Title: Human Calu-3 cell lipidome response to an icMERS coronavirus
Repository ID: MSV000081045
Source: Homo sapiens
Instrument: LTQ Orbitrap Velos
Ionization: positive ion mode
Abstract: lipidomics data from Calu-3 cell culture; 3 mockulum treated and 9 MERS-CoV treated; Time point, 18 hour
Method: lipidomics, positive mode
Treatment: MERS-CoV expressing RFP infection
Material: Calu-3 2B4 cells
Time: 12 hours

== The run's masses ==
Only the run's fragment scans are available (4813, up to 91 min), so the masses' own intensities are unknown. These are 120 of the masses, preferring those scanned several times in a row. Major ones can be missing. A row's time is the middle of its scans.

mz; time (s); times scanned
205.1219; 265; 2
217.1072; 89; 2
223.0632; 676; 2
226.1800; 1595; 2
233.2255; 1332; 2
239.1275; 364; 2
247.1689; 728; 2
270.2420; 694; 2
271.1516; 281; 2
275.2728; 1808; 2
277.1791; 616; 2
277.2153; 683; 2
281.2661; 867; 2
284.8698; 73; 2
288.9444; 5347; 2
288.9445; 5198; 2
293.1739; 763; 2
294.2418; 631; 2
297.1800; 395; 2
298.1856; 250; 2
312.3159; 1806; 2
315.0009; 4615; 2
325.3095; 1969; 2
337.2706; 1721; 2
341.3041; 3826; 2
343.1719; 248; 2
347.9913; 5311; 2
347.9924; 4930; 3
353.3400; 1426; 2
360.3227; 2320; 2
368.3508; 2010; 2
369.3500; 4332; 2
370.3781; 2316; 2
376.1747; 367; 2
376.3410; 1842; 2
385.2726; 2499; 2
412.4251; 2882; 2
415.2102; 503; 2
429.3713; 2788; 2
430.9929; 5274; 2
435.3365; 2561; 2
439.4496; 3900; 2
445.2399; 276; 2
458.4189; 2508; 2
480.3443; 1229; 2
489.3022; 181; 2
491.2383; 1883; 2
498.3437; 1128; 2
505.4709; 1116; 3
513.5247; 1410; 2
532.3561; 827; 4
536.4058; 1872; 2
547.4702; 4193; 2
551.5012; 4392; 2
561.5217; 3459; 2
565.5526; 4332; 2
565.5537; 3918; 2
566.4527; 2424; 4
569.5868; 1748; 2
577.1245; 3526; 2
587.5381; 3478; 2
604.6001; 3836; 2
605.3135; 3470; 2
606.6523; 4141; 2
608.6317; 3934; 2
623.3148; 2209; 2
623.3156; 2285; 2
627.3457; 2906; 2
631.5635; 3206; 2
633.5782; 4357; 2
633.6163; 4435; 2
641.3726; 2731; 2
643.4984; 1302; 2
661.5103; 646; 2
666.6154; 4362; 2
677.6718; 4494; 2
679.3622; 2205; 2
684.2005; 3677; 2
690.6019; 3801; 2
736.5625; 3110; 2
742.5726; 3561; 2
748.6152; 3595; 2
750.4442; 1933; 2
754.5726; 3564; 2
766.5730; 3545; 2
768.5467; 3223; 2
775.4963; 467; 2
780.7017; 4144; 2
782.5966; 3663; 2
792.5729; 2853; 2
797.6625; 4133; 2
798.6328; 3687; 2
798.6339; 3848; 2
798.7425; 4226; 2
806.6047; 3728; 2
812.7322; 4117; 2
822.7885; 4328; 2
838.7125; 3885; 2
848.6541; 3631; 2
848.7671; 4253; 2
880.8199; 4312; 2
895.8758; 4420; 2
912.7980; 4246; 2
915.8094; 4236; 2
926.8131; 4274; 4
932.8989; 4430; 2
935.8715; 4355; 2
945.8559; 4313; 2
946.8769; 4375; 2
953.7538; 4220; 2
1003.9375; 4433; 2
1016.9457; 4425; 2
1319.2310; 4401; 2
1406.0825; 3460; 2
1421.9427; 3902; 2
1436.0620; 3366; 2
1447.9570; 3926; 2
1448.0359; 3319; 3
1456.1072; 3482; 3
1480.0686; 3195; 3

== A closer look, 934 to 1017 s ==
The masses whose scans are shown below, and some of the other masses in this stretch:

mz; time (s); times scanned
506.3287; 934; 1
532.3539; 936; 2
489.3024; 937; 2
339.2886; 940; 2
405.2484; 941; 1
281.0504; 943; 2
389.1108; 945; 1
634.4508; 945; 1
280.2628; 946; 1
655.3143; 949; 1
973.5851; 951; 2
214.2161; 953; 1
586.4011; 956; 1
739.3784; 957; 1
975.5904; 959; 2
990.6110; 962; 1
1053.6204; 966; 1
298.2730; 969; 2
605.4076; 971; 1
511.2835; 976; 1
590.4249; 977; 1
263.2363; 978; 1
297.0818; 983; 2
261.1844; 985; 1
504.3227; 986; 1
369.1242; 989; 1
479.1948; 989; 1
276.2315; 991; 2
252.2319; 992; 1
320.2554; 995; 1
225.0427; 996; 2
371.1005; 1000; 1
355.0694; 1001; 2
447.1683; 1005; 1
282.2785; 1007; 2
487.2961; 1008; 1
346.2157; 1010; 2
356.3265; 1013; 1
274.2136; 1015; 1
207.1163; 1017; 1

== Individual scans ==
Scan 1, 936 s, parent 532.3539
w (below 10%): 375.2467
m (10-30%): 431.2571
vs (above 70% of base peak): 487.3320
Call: Tentative formulas, best first: C31H51NO4P+ 0.53. If right, neutral C31H50NO4P, [M+H]+.

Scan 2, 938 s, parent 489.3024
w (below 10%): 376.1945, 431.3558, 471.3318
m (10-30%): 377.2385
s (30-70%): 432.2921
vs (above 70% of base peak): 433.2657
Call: Ion C29H44O4P+, likely [M+H]+ of C29H43O4P; structure open. What was isolated is the M+2 isotope of that ion. (p = 0.82)

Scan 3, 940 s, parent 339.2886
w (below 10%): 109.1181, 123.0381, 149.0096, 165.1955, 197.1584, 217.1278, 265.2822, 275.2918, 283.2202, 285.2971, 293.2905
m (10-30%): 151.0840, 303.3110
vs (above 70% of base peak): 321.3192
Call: Composition C21H39O3+; not identified further. A better scan would help confirm this. Some main peaks are unassigned, so the spectrum may be mixed.

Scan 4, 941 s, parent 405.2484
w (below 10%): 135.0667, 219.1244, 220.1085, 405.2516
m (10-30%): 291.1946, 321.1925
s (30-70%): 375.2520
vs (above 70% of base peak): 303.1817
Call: Tentative formulas, best first: C21H33N4O4+ 0.22.

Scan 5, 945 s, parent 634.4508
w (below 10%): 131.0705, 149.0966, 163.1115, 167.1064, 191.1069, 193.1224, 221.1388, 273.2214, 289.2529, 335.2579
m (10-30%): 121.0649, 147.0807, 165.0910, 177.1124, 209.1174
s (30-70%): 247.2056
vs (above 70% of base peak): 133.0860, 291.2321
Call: Tentatively Nonoxynol-9, CCCCCCCCCc1ccc(OCCOCCOCCOCCOCCOCCOCCOCCOCCO)cc1 (C33H60O10, [M+NH4]+). (p = 0.52).
Peak formulas, by exact mass: m/z 121.0649 C8H9O+ | m/z 131.0705 C6H11O3+ | m/z 133.0860 C6H13O3+ | m/z 147.0807 C10H11O+ | m/z 149.0966 C10H13O+ | m/z 165.0910 C10H13O2+ | m/z 177.1124 C8H17O4+ | m/z 191.1069 C12H15O2+ | m/z 209.1174 C12H17O3+ | m/z 247.2056 C17H27O+ | m/z 273.2214 C19H29O+ | m/z 291.2321 C19H31O2+ | m/z 335.2579 C21H35O3+
Candidates for C33H60O10 [M+NH4]+, with the chance of each: Nonoxynol-9, CCCCCCCCCc1ccc(OCCOCCOCCOCCOCCOCCOCCOCCOCCO)cc1, p=0.52 | CCC(C)CCC(CC)c1ccc(OCCOCCOCCOCCOCCOCCOCCOCCOCCO)cc1, p=0.07 | CCC(C)CC(C)(CC)c1ccc(OCCOCCOCCOCCOCCOCCOCCOCCOCCO)cc1, p=0.06 | CCCCCCC(C)(C)c1ccc(OCCOCCOCCOCCOCCOCCOCCOCCOCCO)cc1, p=0.05 | something else, p=0.30

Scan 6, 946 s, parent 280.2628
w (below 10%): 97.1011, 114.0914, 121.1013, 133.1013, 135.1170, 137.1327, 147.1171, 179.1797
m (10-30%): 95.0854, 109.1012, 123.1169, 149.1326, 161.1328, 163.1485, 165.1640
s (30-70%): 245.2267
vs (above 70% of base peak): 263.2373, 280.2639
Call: Ion C18H34NO+, likely [M+H]+ of C18H33NO; structure open. (p = 0.88).
Peak formulas, by exact mass: m/z 95.0854 C7H11+ (loss of C11H23NO) | m/z 97.1011 C7H13+ (loss of C11H21NO) | m/z 109.1012 C8H13+ (loss of C10H21NO) | m/z 114.0914 C6H12NO+ (loss of C12H22) | m/z 121.1013 C9H13+ (loss of C9H21NO) | m/z 123.1169 C9H15+ (loss of C9H19NO) | m/z 133.1013 C10H13+ | m/z 135.1170 C10H15+ (loss of C8H19NO) | m/z 137.1327 C10H17+ (loss of C8H17NO) | m/z 147.1171 C11H15+ | m/z 149.1326 C11H17+ (loss of C7H17NO) | m/z 163.1485 C12H19+ (loss of C6H15NO) | m/z 165.1640 C12H21+ (loss of C6H13NO) | m/z 179.1797 C13H23+ (loss of C5H11NO) | m/z 245.2267 C18H29+ (loss of H2O + NH3) | m/z 263.2373 C18H31O+ (loss of NH3) | m/z 280.2639 C18H34NO+ precursor

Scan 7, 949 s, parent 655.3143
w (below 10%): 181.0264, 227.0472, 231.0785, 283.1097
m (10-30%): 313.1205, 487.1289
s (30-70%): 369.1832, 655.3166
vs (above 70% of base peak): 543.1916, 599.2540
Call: Tentative formulas, best first: C40H44N2NaO5+ 0.18. Losses from the precursor: C4H8 to 599.2540.

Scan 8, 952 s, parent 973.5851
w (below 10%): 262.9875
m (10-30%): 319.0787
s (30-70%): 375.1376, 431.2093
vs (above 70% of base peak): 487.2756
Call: Tentative composition C58H87O8P2+. A better scan would help confirm this. (p = 0.82).
Peak formulas, by exact mass: m/z 262.9875 C8H9O6P2+ | m/z 431.2093 C21H37O5P2+

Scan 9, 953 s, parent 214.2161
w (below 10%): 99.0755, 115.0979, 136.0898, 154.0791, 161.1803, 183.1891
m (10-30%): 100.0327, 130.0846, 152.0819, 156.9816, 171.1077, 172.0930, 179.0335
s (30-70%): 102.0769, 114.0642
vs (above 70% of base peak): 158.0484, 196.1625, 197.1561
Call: Unknown.

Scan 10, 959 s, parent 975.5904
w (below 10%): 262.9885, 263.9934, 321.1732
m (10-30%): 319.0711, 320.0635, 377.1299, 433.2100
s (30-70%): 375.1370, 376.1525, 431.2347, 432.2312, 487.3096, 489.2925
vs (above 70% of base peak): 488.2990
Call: Tentative composition C58H87O8P2+. What was isolated is the M+2 isotope of that ion. (p = 0.73)

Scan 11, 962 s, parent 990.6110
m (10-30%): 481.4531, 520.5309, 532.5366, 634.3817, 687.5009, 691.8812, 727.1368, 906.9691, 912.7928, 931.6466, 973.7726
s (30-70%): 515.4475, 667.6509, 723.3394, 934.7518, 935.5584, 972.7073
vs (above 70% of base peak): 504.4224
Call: Tentative composition C58H90NO8P2+. Another ion of the same compound would help confirm this.

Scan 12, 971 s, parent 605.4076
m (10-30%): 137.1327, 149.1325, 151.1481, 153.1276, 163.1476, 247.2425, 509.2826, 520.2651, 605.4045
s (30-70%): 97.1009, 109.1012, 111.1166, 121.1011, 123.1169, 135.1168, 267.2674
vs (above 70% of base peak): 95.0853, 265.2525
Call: Tentative formulas, best first: C32H61O8S+ 0.33. Low-mass fragments fit 163.1476 C12H19+, 153.1276 C10H17O+, 151.1481 C11H19+, 149.1325 C11H17+, 137.1327 C10H17+, 135.1168 C10H15+, 123.1169 C9H15+, 121.1011 C9H13+, 111.1166 C8H15+, 109.1012 C8H13+, 97.1009 C7H13+, 95.0853 C7H11+.

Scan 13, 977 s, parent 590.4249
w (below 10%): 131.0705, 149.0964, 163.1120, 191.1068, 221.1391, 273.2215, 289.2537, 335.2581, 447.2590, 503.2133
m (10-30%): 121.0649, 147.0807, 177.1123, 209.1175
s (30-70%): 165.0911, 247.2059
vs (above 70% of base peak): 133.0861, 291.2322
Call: Tentatively CCCCCCCCCc1ccc(OCCOCCOCCOCCOCCOCCOCCOCCO)cc1 or a related isomer (C31H56O9, [M+NH4]+). (p = 0.52).
Peak formulas, by exact mass: m/z 121.0649 C8H9O+ | m/z 131.0705 C6H11O3+ | m/z 147.0807 C10H11O+ | m/z 149.0964 C10H13O+ | m/z 165.0911 C10H13O2+ | m/z 191.1068 C12H15O2+ | m/z 209.1175 C12H17O3+ | m/z 247.2059 C17H27O+ | m/z 273.2215 C19H29O+ | m/z 291.2322 C19H31O2+ | m/z 447.2590 C22H39O9+ (loss of C9H21N)
Candidates for C31H56O9 [M+NH4]+, with the chance of each: CCCCCCCCCc1ccc(OCCOCCOCCOCCOCCOCCOCCOCCO)cc1, p=0.32 | CCCCCCC(C)(C)c1ccc(OCCOCCOCCOCCOCCOCCOCCOCCO)cc1, p=0.06 | CCC(C)CCC(CC)c1ccc(OCCOCCOCCOCCOCCOCCOCCOCCO)cc1, p=0.04 | CCCCC(CCCC)c1ccc(OCCOCCOCCOCCOCCOCCOCCOCCO)cc1, p=0.04 | CCCCCC(C)(CC)c1ccc(OCCOCCOCCOCCOCCOCCOCCOCCO)cc1, p=0.03 | something else, p=0.51

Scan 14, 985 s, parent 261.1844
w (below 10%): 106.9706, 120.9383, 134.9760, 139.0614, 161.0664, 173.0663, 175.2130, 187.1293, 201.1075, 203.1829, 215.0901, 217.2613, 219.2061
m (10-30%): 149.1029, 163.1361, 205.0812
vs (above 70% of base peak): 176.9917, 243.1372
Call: Composition C17H25O2+; not identified further. A better scan would help confirm this. Some main peaks are unassigned, so the spectrum may be mixed.

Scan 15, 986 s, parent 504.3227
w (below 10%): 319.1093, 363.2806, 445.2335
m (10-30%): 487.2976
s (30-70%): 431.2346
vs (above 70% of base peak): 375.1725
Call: Tentative composition C29H47NO4P+. (p = 0.59).
Peak formulas, by exact mass: m/z 319.1093 C17H20O4P+ (loss of C12H27N) | m/z 375.1725 C21H28O4P+ (loss of C8H19N) | m/z 431.2346 C25H36O4P+ (loss of C4H11N) | m/z 487.2976 C29H44O4P+ (loss of NH3)
Candidates for C29H43O4P [M+NH4]+, with the chance of each: CC(C)(C)c1cc2c(c(C(C)(C)C)c1)OP(=O)(O)Oc1c(cc(C(C)(C)C)cc1C(C)(C)C)C2, p=0.47 | something else, p=0.53

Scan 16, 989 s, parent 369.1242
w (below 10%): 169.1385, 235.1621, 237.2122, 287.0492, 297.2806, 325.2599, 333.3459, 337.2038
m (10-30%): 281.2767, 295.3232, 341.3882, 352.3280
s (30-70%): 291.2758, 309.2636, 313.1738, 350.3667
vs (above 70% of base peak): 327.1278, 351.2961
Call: Tentative composition C21H22O4P+. A better scan would help confirm this. Some main peaks are unassigned, so the spectrum may be mixed.

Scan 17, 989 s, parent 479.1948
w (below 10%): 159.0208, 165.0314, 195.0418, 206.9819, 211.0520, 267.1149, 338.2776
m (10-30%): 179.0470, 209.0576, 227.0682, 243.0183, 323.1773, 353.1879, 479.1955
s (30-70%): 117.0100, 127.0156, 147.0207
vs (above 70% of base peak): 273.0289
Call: Ion C21H37O8P2+, likely [M+H]+ of C21H36O8P2; structure open. (p = 0.81).
Peak formulas, by exact mass: m/z 127.0156 C2H8O4P+ | m/z 147.0207 C5H8O3P+ | m/z 165.0314 C5H10O4P+ | m/z 179.0470 C6H12O4P+ | m/z 195.0418 C6H12O5P+ | m/z 206.9819 C2H9O7P2+ | m/z 209.0576 C7H14O5P+ | m/z 211.0520 C10H12O3P+ | m/z 243.0183 C6H13O6P2+ | m/z 273.0289 C7H15O7P2+ | m/z 323.1773 C18H28O3P+ (loss of C3H9O5P) | m/z 353.1879 C19H30O4P+ (loss of C2H7O4P) | m/z 479.1955 C21H37O8P2+ precursor
Candidates for C21H36O8P2 [M+H]+, with the chance of each: COP(=O)(OC)OCC1(CO)COP(Oc2ccc(C(C)(C)C)cc2C(C)(C)C)OC1 (in silico), p=0.13 | something else, p=0.87

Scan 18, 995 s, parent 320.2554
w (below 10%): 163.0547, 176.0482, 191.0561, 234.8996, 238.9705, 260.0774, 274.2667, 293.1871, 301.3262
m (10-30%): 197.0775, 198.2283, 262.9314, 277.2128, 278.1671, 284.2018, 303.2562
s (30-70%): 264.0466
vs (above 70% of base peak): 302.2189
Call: Composition C18H35NNaO2+; not identified further. Another ion of the same compound would help confirm this.

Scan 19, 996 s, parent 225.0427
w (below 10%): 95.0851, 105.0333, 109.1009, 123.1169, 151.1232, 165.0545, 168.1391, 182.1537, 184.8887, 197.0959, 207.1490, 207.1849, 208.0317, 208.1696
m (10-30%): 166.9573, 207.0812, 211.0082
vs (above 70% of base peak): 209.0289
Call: Unknown.

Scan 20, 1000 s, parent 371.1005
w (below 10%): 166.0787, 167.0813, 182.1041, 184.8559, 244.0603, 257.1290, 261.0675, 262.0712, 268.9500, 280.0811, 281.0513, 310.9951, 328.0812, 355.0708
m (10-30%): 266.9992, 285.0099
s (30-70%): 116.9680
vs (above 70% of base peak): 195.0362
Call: Reads as siloxane background ion. A better scan would help confirm this. (p = 0.93)

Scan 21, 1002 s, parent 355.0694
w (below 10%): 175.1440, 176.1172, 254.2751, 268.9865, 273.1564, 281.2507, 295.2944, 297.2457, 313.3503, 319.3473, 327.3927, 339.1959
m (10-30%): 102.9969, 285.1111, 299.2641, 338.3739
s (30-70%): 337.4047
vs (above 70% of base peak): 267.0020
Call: Reads as siloxane background ion. A better scan would help confirm this. (p = 0.93)

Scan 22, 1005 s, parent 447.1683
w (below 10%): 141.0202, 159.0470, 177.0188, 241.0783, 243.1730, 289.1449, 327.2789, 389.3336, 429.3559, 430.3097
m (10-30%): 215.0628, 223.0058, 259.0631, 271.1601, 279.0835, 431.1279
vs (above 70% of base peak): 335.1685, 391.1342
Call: Tentative formulas, best first: C21H27N4O5S+ 0.23.

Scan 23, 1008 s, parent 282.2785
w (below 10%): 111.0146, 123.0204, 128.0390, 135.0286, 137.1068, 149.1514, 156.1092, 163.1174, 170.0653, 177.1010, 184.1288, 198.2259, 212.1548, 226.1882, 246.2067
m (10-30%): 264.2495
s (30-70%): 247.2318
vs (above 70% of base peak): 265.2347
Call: Tentative composition C18H36NO+. Some main peaks are unassigned, so the spectrum may be mixed.

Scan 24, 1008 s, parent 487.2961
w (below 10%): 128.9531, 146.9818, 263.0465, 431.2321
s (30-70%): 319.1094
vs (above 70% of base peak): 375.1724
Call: Tentatively CC(C)(C)c1cc2c(c(C(C)(C)C)c1)OP(=O)(O)Oc1c(cc(C(C)(C)C)cc1C(C)(C)C)C2 (C29H43O4P, [M+H]+). (p = 0.54).
Peak formulas, by exact mass: m/z 263.0465 C13H12O4P+ | m/z 319.1094 C17H20O4P+ (loss of C12H24) | m/z 375.1724 C21H28O4P+ (loss of C8H16)
Candidates for C29H43O4P [M+H]+, with the chance of each: CC(C)(C)c1cc2c(c(C(C)(C)C)c1)OP(=O)(O)Oc1c(cc(C(C)(C)C)cc1C(C)(C)C)C2, p=0.54 | CC(C)(C)c1ccc2c(C(C)(C)C)c1Cc1c(C(C)(C)C)ccc(c1C(C)(C)C)OP(=O)(O)O2, p=0.04 | COP1(=O)Oc2c(cc(C(C)(C)C)cc2C(C)(C)C)-c2cc(C(C)(C)C)cc(C(C)(C)C)c2O1, p=0.04 | CC(C)(C)c1cc2c(c(C(C)(C)C)c1)Cc1c(cc(C(C)(C)C)cc1C(C)(C)C)OP(=O)(O)O2, p=0.04 | something else, p=0.34

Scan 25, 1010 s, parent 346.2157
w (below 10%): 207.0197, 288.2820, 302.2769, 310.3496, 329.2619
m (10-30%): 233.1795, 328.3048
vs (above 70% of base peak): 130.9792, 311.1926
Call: Tentative composition C24H28NO+. A better scan would help confirm this. Some main peaks are unassigned, so the spectrum may be mixed.

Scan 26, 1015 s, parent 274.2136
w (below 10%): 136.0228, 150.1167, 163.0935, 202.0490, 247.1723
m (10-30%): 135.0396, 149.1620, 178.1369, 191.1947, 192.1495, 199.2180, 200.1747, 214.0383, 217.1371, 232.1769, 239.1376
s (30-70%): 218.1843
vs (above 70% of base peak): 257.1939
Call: Tentative composition C16H29NNaO+. Another ion of the same compound would help confirm this. Some main peaks are unassigned, so the spectrum may be mixed.

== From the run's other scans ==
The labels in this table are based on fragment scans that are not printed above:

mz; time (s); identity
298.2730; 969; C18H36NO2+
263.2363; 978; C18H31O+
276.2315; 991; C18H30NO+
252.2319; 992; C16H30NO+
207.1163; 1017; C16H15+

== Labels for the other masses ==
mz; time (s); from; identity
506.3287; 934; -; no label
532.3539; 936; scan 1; no label
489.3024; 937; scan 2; perhaps an isotope peak of C29H44O4P+
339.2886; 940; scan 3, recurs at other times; probably C21H39O3+ (the spectrum may be mixed) (perhaps background, or a peak's tail)
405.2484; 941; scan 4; no label
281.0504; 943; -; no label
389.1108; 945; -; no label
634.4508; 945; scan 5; tentatively Nonoxynol-9, C33H60O10 [M+NH4]+, usually a lab contaminant
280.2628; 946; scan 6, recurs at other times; probably C18H33NO [M+H]+ (perhaps background, or a peak's tail)
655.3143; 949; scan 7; no label
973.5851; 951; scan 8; tentatively C58H87O8P2+
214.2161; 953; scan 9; no label
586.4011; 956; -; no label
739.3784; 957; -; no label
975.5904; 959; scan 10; perhaps an isotope peak of C58H87O8P2+
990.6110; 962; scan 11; tentatively C58H90NO8P2+
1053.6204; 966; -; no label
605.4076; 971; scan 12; no label
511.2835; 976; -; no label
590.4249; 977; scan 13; tentatively CCCCCCCCCc1ccc(OCCOCCOCCOCCOCCOCCOCCOCCO)cc1 or an isomer, C31H56O9 [M+NH4]+, usually a lab contaminant
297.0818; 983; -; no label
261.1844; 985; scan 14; probably C17H25O2+ (the spectrum may be mixed)
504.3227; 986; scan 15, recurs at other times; tentatively C29H47NO4P+ (perhaps background, or a peak's tail)
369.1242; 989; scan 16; tentatively C21H22O4P+ (the spectrum may be mixed)
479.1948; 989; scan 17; probably C21H36O8P2 [M+H]+
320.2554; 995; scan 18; probably C18H35NNaO2+
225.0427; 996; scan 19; no label
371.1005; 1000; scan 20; probably a siloxane background ion
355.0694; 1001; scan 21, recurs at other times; probably a siloxane background ion (perhaps background, or a peak's tail)
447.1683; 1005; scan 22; no label
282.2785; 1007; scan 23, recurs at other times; tentatively C18H36NO+ (the spectrum may be mixed) (perhaps background, or a peak's tail)
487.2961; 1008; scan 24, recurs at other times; tentatively CC(C)(C)c1cc2c(c(C(C)(C)C)c1)OP(=O)(O)Oc1c(cc(C(C)(C)C)cc1C(C)(C)C)C2, C29H43O4P [M+H]+, usually a lab contaminant (perhaps background, or a peak's tail)
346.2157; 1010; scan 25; tentatively C24H28NO+ (the spectrum may be mixed)
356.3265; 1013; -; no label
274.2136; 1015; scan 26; tentatively C16H29NNaO+ (the spectrum may be mixed)